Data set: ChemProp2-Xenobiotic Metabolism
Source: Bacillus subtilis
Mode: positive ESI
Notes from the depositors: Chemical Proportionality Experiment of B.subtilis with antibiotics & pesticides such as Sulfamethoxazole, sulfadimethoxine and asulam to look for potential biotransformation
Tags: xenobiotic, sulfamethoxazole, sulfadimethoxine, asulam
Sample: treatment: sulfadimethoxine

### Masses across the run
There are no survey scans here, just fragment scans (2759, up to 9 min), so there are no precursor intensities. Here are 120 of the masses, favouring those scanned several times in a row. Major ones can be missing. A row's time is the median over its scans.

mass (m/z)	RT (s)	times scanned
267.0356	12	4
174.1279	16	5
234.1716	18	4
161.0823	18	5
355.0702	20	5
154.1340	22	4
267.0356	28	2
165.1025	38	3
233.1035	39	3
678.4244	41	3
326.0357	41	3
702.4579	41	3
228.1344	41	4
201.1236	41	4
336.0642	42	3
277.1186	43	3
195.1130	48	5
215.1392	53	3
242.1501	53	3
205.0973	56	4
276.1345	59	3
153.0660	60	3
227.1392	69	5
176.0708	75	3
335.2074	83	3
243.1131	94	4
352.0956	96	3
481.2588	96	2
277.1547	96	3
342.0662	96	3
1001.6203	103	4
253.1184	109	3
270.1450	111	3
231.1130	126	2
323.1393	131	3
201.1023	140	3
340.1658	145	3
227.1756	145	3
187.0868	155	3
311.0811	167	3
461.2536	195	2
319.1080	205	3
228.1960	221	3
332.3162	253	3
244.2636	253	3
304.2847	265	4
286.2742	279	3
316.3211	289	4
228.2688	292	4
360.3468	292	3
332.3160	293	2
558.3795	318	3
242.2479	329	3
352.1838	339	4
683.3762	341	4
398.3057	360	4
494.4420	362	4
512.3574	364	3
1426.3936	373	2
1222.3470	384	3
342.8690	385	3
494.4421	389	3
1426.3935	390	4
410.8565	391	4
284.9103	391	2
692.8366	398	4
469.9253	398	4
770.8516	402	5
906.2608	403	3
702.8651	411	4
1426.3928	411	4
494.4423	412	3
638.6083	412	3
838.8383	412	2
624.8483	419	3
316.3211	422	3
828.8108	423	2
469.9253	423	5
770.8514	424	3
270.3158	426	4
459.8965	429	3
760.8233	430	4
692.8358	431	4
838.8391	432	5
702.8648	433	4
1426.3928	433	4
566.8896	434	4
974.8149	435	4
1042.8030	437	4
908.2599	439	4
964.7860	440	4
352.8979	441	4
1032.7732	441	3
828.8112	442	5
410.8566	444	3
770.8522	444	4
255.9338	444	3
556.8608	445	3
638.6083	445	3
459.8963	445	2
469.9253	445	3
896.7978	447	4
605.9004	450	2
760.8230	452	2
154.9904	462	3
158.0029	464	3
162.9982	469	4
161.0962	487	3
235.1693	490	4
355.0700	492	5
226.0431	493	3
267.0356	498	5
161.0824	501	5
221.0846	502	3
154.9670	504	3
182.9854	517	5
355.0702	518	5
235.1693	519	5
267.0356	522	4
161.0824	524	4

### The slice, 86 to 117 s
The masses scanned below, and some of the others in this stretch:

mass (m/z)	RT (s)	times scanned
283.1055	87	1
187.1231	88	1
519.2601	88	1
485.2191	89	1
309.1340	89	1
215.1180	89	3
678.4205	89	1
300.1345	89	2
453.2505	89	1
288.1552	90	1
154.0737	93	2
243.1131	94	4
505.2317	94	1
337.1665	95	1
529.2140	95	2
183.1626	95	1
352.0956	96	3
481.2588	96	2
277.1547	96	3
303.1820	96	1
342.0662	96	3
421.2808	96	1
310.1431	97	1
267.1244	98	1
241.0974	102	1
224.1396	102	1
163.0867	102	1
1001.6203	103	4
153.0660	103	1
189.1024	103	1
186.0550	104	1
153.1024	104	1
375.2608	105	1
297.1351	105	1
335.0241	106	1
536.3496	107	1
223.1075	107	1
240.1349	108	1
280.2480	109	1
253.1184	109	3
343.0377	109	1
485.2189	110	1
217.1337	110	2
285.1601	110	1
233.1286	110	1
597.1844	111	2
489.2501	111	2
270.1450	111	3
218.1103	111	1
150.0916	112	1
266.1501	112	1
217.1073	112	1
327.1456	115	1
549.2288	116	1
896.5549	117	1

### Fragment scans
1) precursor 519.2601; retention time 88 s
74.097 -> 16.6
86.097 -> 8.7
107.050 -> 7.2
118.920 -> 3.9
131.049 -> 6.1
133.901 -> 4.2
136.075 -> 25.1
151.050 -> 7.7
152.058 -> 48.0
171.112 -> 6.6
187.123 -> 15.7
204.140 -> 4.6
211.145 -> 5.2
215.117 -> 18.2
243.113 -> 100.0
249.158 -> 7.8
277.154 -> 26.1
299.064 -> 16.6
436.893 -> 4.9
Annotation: Best ion formula, uncertain: C29H35N4O5+.
Peak assignments:
m/z 74.097 C4H12N+
m/z 86.097 C5H12N+
m/z 107.050 C7H7O+
m/z 131.049 C9H7O+
m/z 136.075 C8H10NO+
m/z 151.050 C7H7N2O2+
m/z 152.058 C7H8N2O2+•
m/z 187.123 C12H15N2+
m/z 204.140 C13H18NO+
m/z 211.145 C11H19N2O2+
m/z 215.117 C13H15N2O+
m/z 243.113 C14H15N2O2+

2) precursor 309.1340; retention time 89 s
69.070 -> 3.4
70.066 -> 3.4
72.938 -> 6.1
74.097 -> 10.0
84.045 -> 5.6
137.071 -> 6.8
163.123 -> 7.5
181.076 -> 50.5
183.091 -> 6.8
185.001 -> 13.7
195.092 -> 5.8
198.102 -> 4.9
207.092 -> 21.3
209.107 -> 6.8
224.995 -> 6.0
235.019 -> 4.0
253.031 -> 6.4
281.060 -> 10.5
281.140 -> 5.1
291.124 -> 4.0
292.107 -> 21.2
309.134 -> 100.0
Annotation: Ion C17H17N4O2+, likely [M+H]+ of C17H16N4O2; structure open.
Peak assignments:
m/z 69.070 C5H9+
m/z 70.066 C4H8N+
m/z 84.045 C4H6NO+
m/z 137.071 C7H9N2O+
m/z 181.076 C12H9N2+
m/z 183.091 C12H11N2+
m/z 195.092 C13H11N2+
m/z 198.102 C12H12N3+
m/z 207.092 C14H11N2+
m/z 209.107 C14H13N2+
m/z 281.140 C16H17N4O+
m/z 291.124 C17H15N4O+
m/z 309.134 precursor

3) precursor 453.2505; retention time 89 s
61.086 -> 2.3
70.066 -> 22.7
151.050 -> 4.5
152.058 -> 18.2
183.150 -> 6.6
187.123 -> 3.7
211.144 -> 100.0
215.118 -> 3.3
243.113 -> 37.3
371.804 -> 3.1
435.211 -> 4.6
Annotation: Best ion formula, uncertain: C25H33N4O4+.
Peak assignments:
m/z 70.066 C4H8N+
m/z 151.050 C7H7N2O2+
m/z 152.058 C7H8N2O2+•
m/z 183.150 C10H19N2O+
m/z 211.144 C11H19N2O2+
m/z 243.113 C14H15N2O2+

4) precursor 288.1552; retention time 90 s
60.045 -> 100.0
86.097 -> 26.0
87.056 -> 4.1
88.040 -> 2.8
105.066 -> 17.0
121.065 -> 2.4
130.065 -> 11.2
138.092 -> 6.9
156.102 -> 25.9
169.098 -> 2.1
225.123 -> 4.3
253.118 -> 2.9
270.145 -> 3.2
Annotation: Best ion formula, uncertain: C12H22N3O5+. This ion alone may not settle the call.
Peak assignments:
m/z 60.045 C2H6NO+
m/z 86.097 C5H12N+
m/z 87.056 C3H7N2O+
m/z 105.066 C3H9N2O2+
m/z 130.065 C9H8N+
m/z 138.092 C8H12NO+
m/z 156.102 C8H14NO2+
m/z 225.123 C11H17N2O3+

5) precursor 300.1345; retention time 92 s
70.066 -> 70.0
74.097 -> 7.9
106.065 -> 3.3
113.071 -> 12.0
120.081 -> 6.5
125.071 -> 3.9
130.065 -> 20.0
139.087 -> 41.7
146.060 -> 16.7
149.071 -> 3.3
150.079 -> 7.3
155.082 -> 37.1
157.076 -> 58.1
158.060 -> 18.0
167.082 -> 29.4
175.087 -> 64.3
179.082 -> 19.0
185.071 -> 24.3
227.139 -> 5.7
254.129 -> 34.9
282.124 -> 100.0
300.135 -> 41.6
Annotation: Tentatively O=C1C2CC3(O)c4ccccc4NC3N2C(=O)C2CCCN12 or a related isomer (C16H17N3O3, [M+H]+).
Peak assignments:
m/z 70.066 C4H8N+
m/z 74.097 C4H12N+
m/z 113.071 C5H9N2O+
m/z 120.081 C8H10N+
m/z 130.065 C9H8N+
m/z 139.087 C7H11N2O+
m/z 146.060 C9H8NO+
m/z 155.082 C7H11N2O2+
m/z 157.076 C10H9N2+
m/z 158.060 C10H8NO+
m/z 167.082 C8H11N2O2+
m/z 175.087 C10H11N2O+
m/z 179.082 C9H11N2O2+
m/z 185.071 C11H9N2O+
m/z 254.129 C15H16N3O+
m/z 282.124 C16H16N3O2+
m/z 300.135 precursor

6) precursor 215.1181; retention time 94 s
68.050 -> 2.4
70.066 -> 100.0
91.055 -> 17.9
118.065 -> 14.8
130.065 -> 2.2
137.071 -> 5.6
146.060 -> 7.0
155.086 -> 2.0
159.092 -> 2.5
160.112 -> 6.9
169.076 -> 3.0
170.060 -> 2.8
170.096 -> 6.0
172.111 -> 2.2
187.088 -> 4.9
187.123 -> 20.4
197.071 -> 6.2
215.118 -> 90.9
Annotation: Ion C13H15N2O+, likely [M+H]+ of C13H14N2O; structure open.
Candidates for C13H14N2O [M+H]+, with the chance of each:
C#Cc1ccccc1NC(=O)C1CCCN1 (in silico), p=9%
O=C1NC(=Cc2ccccc2)N2CCCC12 (in silico), p=4%
none of these, p=87%
Peak assignments:
m/z 70.066 C4H8N+
m/z 91.055 C7H7+
m/z 118.065 C8H8N+
m/z 137.071 C7H9N2O+
m/z 146.060 C9H8NO+
m/z 160.112 C11H14N+
m/z 170.096 C12H12N+
m/z 187.088 C11H11N2O+
m/z 187.123 C12H15N2+
m/z 215.118 precursor

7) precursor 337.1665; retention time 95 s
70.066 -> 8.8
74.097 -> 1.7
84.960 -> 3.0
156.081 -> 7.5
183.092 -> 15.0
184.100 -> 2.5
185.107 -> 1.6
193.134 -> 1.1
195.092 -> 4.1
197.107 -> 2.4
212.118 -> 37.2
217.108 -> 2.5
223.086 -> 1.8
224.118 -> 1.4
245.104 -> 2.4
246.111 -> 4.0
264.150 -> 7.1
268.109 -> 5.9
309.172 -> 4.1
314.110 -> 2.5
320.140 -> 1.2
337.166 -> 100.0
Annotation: Ion C19H21N4O2+, likely [M+H]+ of C19H20N4O2; structure open.
Candidates for C19H20N4O2 [M+H]+, with the chance of each:
O=C1C2Cc3[nH]cnc3C(Cc3ccccc3)N2C(=O)C2CCCN12 (in silico), p=11%
O=C1NC(Cc2ncn3c2CCc2ccccc2-3)C(=O)N2CCCC12 (in silico), p=4%
none of these, p=85%
Peak assignments:
m/z 70.066 C4H8N+
m/z 74.097 C4H12N+
m/z 156.081 C11H10N+
m/z 183.092 C12H11N2+
m/z 185.107 C12H13N2+
m/z 195.092 C13H11N2+
m/z 197.107 C13H13N2+
m/z 212.118 C13H14N3+
m/z 217.108 C11H13N4O+
m/z 223.086 C14H11N2O+
m/z 245.104 C12H13N4O2+
m/z 246.111 C12H14N4O2+•
m/z 264.150 C17H18N3+
m/z 268.109 C15H14N3O2+
m/z 309.172 C18H21N4O+
m/z 337.166 precursor

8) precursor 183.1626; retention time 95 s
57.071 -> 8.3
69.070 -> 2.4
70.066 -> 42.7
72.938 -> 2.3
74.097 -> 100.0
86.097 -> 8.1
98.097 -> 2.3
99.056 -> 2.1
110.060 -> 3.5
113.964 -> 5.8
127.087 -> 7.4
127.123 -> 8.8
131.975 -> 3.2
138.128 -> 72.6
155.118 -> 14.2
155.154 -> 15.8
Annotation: Low-mass fragments fit 138.128 C9H16N+, 86.097 C5H12N+, 74.097 C4H12N+.

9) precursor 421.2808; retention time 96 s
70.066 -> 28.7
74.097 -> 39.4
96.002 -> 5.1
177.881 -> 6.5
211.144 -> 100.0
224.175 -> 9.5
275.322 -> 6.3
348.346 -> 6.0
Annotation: Ion formula C22H37N4O4+; adduct and structure open. Likely class: Carboxylic acids and derivatives.
Peak assignments:
m/z 70.066 C4H8N+
m/z 74.097 C4H12N+
m/z 211.144 C11H19N2O2+

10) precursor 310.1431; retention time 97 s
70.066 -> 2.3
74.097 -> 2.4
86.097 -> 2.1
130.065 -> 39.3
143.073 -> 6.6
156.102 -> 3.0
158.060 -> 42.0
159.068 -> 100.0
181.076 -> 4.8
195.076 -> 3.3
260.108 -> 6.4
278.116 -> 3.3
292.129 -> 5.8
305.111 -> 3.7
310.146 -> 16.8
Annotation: Ion C19H20NO3+, likely [M+H]+ of C19H19NO3; structure open.
Peak assignments:
m/z 130.065 C9H8N+
m/z 158.060 C10H8NO+
m/z 159.068 C10H9NO+•
m/z 260.108 C18H14NO+
m/z 310.146 precursor

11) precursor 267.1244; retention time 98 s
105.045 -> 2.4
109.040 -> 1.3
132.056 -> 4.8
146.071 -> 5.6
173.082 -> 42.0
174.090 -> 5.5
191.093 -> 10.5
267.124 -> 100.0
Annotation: Ion C15H15N4O+, likely [M+H]+ of C15H14N4O; structure open.
Peak assignments:
m/z 105.045 C6H5N2+
m/z 132.056 C7H6N3+
m/z 146.071 C8H8N3+
m/z 173.082 C9H9N4+
m/z 174.090 C9H10N4+•
m/z 191.093 C9H11N4O+
m/z 267.124 precursor

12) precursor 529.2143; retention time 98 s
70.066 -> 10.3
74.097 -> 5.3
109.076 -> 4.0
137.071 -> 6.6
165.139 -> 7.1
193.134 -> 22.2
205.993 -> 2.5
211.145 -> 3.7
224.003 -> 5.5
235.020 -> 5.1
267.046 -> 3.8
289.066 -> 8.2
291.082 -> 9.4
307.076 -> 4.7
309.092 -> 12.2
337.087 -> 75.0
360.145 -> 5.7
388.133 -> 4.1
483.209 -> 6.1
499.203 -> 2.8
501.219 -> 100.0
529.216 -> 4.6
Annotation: Precursor loses CO to 501.219. Low-mass fragments fit 165.139 C10H17N2+, 137.071 C7H9N2O+, 74.097 C4H12N+.

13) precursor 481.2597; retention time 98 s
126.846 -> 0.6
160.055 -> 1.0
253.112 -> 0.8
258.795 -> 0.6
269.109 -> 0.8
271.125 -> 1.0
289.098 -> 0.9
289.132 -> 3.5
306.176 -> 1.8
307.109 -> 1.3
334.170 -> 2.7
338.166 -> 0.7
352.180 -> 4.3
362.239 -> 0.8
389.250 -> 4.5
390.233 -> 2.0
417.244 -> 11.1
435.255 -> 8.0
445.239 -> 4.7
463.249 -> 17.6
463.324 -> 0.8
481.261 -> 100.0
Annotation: Precursor loses H2O to 463.249, 2 H2O to 445.239, CH2O2 to 435.255, CH2O2 + H2O to 417.244.

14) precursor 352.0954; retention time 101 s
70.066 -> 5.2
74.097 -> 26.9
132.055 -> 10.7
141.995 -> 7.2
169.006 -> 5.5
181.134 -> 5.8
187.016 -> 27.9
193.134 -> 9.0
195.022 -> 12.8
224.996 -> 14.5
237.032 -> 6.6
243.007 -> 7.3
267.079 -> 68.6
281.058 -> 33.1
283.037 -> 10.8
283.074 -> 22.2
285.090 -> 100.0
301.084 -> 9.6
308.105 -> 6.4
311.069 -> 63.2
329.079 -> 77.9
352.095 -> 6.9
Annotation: Probably not a sample metabolite as such: iron adduct ion, FeC14H22N3O4+.

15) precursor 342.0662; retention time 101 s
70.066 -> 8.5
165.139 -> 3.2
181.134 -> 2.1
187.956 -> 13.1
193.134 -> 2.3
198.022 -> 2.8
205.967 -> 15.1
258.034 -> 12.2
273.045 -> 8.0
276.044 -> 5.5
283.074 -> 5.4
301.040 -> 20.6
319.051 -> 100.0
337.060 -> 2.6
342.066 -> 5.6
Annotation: Reads as metal adduct ion.

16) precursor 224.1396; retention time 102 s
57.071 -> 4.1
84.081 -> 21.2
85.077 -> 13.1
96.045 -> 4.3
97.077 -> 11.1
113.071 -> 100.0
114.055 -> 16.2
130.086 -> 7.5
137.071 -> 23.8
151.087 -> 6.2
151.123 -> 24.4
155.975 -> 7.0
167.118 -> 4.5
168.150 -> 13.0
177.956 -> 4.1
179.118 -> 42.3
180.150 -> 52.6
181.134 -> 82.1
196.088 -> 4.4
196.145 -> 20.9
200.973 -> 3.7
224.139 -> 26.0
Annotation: Ion formula C11H18N3O2+; adduct and structure open.
Peak assignments:
m/z 57.071 C4H9+
m/z 84.081 C5H10N+
m/z 85.077 C4H9N2+
m/z 96.045 C5H6NO+
m/z 97.077 C5H9N2+
m/z 113.071 C5H9N2O+
m/z 114.055 C5H8NO2+
m/z 130.086 C6H12NO2+
m/z 137.071 C7H9N2O+
m/z 151.087 C8H11N2O+
m/z 151.123 C9H15N2+
m/z 167.118 C9H15N2O+
m/z 168.150 C9H18N3+
m/z 179.118 C10H15N2O+
m/z 180.150 C10H18N3+
m/z 181.134 C10H17N2O+
m/z 196.145 C10H18N3O+
m/z 224.139 precursor

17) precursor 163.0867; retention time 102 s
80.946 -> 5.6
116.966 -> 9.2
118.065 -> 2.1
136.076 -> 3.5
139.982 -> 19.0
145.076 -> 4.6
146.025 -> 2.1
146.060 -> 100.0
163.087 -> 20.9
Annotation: Ion formula C9H11N2O+; adduct and structure open.
Peak assignments:
m/z 145.076 C9H9N2+
m/z 146.060 C9H8NO+
m/z 163.087 precursor

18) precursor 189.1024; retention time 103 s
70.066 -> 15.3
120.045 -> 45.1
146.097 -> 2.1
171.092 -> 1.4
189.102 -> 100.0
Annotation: Ion C11H13N2O+, likely [M+H]+ of C11H12N2O; structure open.
Candidates for C11H12N2O [M+H]+, with the chance of each:
1,2,3,9-tetrahydropyrrolo[2,1-b]quinazolin-9-ol, OC1c2ccccc2N=C2CCCN21, p=49%
2-propan-2-yl-3H-quinazolin-4-one, CC(C)c1nc2ccccc2c(=O)[nH]1, p=6%
none of these, p=45%
Peak assignments:
m/z 70.066 C4H8N+
m/z 120.045 C7H6NO+
m/z 146.097 C10H12N+
m/z 189.102 precursor

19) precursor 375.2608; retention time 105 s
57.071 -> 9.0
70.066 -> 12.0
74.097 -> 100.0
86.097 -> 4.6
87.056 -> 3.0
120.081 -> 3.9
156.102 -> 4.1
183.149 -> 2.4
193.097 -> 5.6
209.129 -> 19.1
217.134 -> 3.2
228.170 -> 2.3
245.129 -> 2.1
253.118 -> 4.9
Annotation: Low-mass fragments fit 74.097 C4H12N+. Ranked ion formulas (unconfirmed): C17H35N4O5+, score 0.08.

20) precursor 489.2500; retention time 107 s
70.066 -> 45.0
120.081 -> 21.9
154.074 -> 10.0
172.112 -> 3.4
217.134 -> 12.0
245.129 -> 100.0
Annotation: Ion formula C28H33N4O4+; adduct and structure open.
Peak assignments:
m/z 70.066 C4H8N+
m/z 120.081 C8H10N+
m/z 217.134 C13H17N2O+
m/z 245.129 C14H17N2O2+

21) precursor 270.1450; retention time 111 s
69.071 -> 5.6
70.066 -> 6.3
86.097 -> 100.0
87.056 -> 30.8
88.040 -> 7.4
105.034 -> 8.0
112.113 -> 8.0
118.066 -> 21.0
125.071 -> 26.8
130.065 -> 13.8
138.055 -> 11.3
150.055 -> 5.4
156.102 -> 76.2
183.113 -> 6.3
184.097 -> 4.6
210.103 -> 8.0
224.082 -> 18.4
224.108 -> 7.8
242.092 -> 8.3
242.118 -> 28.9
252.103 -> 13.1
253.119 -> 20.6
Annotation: Best ion formula, uncertain: C12H20N3O4+.
Peak assignments:
m/z 69.071 C5H9+
m/z 70.066 C4H8N+
m/z 86.097 C5H12N+
m/z 87.056 C3H7N2O+
m/z 88.040 C3H6NO2+
m/z 105.034 C7H5O+
m/z 112.113 C7H14N+
m/z 118.066 C8H8N+
m/z 125.071 C6H9N2O+
m/z 130.065 C9H8N+
m/z 138.055 C7H8NO2+
m/z 150.055 C8H8NO2+
m/z 156.102 C8H14NO2+
m/z 183.113 C9H15N2O2+
m/z 184.097 C9H14NO3+
m/z 253.119 C12H17N2O4+

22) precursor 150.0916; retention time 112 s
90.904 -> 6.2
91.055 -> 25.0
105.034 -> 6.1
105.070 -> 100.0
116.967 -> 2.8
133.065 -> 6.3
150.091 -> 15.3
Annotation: Ion formula C9H12NO+; adduct and structure open. Likely class: Benzene and substituted derivatives.
Peak assignments:
m/z 91.055 C7H7+
m/z 105.034 C7H5O+
m/z 105.070 C8H9+
m/z 133.065 C9H9O+
m/z 150.091 precursor

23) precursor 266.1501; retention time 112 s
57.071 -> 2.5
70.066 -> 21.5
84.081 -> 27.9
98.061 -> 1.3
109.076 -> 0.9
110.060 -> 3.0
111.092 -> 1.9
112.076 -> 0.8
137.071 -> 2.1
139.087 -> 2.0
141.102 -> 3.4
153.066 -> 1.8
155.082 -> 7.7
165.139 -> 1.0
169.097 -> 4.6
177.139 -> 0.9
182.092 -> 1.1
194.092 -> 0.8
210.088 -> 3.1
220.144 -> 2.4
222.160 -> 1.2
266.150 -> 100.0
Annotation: Ion formula C13H20N3O3+; adduct and structure open.
Peak assignments:
m/z 57.071 C4H9+
m/z 70.066 C4H8N+
m/z 84.081 C5H10N+
m/z 98.061 C5H8NO+
m/z 110.060 C6H8NO+
m/z 111.092 C6H11N2+
m/z 137.071 C7H9N2O+
m/z 139.087 C7H11N2O+
m/z 141.102 C7H13N2O+
m/z 153.066 C7H9N2O2+
m/z 155.082 C7H11N2O2+
m/z 169.097 C8H13N2O2+
m/z 182.092 C8H12N3O2+
m/z 210.088 C9H12N3O3+
m/z 220.144 C12H18N3O+
m/z 222.160 C12H20N3O+
m/z 266.150 precursor

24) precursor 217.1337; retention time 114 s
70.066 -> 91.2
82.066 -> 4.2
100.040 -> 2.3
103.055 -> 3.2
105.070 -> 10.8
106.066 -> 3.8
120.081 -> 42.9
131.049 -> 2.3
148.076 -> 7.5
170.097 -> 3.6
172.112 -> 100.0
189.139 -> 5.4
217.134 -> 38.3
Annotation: Ion formula C13H17N2O+; adduct and structure open. May be an in-source fragment.
Peak assignments:
m/z 70.066 C4H8N+
m/z 82.066 C5H8N+
m/z 105.070 C8H9+
m/z 120.081 C8H10N+
m/z 148.076 C9H10NO+
m/z 172.112 C12H14N+
m/z 189.139 C12H17N2+
m/z 217.134 precursor

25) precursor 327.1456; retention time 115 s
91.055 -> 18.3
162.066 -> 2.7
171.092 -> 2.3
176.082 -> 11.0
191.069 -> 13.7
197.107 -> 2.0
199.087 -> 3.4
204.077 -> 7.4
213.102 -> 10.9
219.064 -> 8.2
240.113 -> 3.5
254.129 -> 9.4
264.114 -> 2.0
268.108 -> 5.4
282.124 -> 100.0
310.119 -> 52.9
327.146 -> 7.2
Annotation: Ion C17H19N4O3+, likely [M+H]+ of C17H18N4O3; structure open.
Peak assignments:
m/z 91.055 C7H7+
m/z 176.082 C9H10N3O+
m/z 191.069 C9H9N3O2+•
m/z 204.077 C10H10N3O2+
m/z 213.102 C13H13N2O+
m/z 254.129 C15H16N3O+
m/z 268.108 C15H14N3O2+
m/z 282.124 C16H16N3O2+
m/z 310.119 C17H16N3O3+
m/z 327.146 precursor

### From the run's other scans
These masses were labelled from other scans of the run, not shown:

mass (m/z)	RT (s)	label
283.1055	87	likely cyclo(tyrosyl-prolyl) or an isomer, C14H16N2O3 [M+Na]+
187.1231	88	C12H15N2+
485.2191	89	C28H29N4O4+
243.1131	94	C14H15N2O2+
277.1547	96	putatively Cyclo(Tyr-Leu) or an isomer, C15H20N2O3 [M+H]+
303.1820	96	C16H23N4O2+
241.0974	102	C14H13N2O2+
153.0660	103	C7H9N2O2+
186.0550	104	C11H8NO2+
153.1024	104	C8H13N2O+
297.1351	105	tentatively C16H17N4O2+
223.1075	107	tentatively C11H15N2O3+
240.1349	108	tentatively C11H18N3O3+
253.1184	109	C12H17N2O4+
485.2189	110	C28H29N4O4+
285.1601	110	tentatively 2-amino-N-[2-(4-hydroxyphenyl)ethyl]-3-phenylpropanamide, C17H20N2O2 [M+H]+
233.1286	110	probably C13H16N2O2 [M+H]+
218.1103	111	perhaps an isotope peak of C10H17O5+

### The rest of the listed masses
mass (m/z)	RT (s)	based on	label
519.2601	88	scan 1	tentatively C29H35N4O5+
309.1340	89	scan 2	probably C17H16N4O2 [M+H]+
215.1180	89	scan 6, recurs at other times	probably C13H14N2O [M+H]+ (perhaps background, or a peak's tail)
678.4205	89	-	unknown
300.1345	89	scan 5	tentatively O=C1C2CC3(O)c4ccccc4NC3N2C(=O)C2CCCN12 or an isomer, C16H17N3O3 [M+H]+
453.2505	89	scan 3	tentatively C25H33N4O4+
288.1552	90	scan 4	tentatively C12H22N3O5+
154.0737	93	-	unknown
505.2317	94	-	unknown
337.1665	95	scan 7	probably C19H20N4O2 [M+H]+
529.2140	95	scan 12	unknown
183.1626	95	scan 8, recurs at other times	unknown (perhaps background, or a peak's tail)
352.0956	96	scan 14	probably an iron adduct ion
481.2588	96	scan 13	unknown
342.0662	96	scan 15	probably a metal adduct ion
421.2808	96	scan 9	C22H37N4O4+
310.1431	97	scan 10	probably C19H19NO3 [M+H]+
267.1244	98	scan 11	probably C15H14N4O [M+H]+
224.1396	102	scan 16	C11H18N3O2+
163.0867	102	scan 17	C9H11N2O+
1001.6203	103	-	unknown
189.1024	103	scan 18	probably C11H12N2O [M+H]+
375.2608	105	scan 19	unknown
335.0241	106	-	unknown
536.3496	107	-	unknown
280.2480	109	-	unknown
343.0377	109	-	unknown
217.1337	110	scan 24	C13H17N2O+
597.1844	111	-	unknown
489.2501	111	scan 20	C28H33N4O4+
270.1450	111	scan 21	tentatively C12H20N3O4+
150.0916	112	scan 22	C9H12NO+
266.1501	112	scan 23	C13H20N3O3+
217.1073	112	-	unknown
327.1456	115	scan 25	probably C17H18N4O3 [M+H]+
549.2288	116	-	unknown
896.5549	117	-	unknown